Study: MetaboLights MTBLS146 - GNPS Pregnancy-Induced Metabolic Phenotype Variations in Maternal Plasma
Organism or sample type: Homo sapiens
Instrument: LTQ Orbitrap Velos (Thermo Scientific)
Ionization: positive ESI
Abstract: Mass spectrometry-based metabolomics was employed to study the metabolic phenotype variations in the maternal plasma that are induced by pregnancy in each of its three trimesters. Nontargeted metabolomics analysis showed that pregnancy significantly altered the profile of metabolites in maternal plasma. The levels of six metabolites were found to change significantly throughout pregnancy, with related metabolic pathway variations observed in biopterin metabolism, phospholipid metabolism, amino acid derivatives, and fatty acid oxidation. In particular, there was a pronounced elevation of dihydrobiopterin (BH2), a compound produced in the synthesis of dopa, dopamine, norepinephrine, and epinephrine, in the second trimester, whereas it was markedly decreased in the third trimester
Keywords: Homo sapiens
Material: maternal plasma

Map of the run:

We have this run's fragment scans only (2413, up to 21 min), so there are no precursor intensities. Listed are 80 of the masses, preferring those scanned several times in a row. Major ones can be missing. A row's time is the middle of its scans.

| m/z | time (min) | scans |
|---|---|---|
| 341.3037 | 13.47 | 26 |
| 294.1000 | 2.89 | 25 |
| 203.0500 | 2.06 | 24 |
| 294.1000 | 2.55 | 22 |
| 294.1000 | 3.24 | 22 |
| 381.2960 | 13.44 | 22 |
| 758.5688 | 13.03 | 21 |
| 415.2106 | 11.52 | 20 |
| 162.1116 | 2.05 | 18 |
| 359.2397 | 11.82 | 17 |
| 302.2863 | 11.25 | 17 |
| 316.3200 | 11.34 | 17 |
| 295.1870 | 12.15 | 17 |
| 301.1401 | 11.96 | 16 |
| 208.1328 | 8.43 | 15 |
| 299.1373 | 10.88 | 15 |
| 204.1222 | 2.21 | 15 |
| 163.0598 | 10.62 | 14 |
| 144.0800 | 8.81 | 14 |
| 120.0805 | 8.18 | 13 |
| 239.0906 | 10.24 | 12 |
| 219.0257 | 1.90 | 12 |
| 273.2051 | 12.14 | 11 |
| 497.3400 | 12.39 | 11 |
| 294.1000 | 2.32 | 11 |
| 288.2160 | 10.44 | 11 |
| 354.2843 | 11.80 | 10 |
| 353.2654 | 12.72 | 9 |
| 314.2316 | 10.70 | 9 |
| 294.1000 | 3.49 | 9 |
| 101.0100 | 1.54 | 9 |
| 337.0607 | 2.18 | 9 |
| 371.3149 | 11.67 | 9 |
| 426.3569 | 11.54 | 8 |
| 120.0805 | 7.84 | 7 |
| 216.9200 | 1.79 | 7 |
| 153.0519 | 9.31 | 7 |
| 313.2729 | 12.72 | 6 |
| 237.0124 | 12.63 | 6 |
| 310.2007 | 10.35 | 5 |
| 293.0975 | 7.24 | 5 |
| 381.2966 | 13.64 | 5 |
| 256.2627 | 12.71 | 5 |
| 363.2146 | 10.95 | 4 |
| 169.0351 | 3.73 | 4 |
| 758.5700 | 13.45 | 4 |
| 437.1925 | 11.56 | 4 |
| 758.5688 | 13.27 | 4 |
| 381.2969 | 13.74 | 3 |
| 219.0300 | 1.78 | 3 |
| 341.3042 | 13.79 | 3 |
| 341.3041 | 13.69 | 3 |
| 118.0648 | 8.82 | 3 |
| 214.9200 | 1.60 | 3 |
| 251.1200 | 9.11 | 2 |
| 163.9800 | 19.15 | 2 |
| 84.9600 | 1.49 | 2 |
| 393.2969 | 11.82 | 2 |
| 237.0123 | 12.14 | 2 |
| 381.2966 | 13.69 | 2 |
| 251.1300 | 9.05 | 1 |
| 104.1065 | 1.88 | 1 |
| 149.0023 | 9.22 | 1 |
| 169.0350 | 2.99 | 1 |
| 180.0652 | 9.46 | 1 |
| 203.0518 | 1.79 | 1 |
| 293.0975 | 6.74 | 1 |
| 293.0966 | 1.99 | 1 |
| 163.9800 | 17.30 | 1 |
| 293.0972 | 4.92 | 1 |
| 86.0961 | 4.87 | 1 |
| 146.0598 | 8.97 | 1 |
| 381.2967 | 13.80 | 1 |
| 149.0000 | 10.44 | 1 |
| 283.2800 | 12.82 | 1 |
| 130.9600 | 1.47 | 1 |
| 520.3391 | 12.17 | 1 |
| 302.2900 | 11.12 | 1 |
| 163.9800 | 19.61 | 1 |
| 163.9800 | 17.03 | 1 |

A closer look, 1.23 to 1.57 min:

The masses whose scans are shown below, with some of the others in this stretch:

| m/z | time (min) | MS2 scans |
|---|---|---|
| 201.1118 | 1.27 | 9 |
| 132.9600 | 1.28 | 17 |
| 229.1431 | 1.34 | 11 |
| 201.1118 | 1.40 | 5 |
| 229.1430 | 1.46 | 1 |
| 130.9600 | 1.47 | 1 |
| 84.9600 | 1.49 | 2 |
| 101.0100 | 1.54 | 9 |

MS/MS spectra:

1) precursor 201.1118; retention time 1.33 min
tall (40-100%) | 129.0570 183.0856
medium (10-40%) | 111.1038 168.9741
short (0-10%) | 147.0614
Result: Tentative composition C10H17O4+. This scan alone may not settle the call. Some main peaks are unassigned, so the spectrum may be mixed.

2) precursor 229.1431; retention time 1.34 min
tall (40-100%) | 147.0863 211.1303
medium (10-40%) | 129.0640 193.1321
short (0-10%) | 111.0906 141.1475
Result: Tentative composition C12H21O4+. This scan alone may not settle the call.

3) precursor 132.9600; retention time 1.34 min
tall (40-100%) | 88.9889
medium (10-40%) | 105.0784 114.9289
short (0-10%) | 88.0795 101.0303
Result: Reads as inorganic or metal-containing ion. This scan alone may not settle the call. (p = 0.78)

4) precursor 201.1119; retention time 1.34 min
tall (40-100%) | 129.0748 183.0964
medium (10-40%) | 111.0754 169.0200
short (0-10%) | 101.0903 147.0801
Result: Tentative composition C10H17O4+. This scan alone may not settle the call. Some main peaks are unassigned, so the spectrum may be mixed.

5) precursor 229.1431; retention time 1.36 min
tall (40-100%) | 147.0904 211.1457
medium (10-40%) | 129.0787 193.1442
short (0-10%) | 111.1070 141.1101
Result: Tentative composition C12H21O4+. This scan alone may not settle the call. Some main peaks are unassigned, so the spectrum may be mixed.

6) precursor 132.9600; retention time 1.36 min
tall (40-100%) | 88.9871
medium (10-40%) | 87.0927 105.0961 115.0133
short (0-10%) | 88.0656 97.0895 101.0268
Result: Reads as inorganic or metal-containing ion. This scan alone may not settle the call. (p = 0.78)

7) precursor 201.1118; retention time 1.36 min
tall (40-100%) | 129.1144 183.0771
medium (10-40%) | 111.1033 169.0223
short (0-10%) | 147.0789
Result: Tentative composition C10H17O4+. This scan alone may not settle the call. Some main peaks are unassigned, so the spectrum may be mixed.

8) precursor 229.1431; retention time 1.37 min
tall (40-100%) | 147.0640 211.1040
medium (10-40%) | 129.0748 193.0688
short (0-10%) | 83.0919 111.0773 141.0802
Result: Composition C12H21O4+; not identified further. This scan alone may not settle the call. Some main peaks are unassigned, so the spectrum may be mixed.

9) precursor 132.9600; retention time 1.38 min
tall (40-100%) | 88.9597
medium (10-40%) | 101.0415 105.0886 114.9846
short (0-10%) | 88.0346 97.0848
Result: Reads as inorganic or metal-containing ion. This scan alone may not settle the call. (p = 0.78)

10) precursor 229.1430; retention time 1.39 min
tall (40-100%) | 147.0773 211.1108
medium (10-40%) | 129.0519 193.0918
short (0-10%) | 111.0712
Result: Tentative composition C12H21O4+. This scan alone may not settle the call. Some main peaks are unassigned, so the spectrum may be mixed.

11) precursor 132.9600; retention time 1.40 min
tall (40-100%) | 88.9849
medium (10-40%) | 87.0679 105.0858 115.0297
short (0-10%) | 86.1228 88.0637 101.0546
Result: Reads as inorganic or metal-containing ion. This scan alone may not settle the call. (p = 0.78)

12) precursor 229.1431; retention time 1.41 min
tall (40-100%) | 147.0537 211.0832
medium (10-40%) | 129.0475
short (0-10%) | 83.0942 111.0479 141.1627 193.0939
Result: Composition C12H21O4+; not identified further. This scan alone may not settle the call. Some main peaks are unassigned, so the spectrum may be mixed.

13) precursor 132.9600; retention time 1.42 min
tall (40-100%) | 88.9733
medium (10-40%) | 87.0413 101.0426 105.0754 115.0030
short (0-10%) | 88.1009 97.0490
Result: Reads as inorganic or metal-containing ion. This scan alone may not settle the call. (p = 0.78)

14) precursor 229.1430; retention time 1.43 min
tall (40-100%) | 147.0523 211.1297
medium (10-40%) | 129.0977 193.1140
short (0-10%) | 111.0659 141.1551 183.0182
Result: Composition C12H21O4+; not identified further. This scan alone may not settle the call.

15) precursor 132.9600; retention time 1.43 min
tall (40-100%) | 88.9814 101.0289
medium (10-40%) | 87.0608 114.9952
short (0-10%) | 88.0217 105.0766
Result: Reads as inorganic or metal-containing ion. This scan alone may not settle the call. (p = 0.78)

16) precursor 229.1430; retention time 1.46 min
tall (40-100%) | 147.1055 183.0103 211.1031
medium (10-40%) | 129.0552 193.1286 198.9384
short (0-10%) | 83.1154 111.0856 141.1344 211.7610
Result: Tentative composition C12H21O4+. This scan alone may not settle the call. Some main peaks are unassigned, so the spectrum may be mixed.

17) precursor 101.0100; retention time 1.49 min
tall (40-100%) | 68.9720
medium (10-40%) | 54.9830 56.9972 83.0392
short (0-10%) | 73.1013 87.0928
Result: Reads as inorganic or metal-containing ion. This scan alone may not settle the call. (p = 0.78)

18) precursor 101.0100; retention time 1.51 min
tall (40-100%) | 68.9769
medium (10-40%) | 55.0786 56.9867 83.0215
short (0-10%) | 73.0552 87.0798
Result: Reads as inorganic or metal-containing ion. This scan alone may not settle the call. (p = 0.78)

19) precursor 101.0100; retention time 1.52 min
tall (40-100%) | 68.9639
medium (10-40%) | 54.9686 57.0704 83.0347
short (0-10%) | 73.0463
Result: Reads as inorganic or metal-containing ion. This scan alone may not settle the call. (p = 0.78)

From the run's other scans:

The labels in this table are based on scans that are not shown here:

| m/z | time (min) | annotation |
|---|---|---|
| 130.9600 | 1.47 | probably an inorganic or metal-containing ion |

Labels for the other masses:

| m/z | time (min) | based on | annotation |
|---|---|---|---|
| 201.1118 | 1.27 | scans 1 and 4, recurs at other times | tentatively C10H17O4+ (the spectrum may be mixed) (perhaps background, or a peak's tail) |
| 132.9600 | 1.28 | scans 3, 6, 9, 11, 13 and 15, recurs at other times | probably an inorganic or metal-containing ion (perhaps background, or a peak's tail) |
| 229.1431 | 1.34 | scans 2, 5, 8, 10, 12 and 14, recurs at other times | tentatively C12H21O4+ (perhaps background, or a peak's tail) |
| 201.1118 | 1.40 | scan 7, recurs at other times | tentatively C10H17O4+ (the spectrum may be mixed) (perhaps background, or a peak's tail) |
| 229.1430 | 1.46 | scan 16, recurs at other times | tentatively C12H21O4+ (the spectrum may be mixed) (perhaps background, or a peak's tail) |
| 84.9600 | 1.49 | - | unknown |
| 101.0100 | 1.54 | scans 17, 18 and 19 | probably an inorganic or metal-containing ion |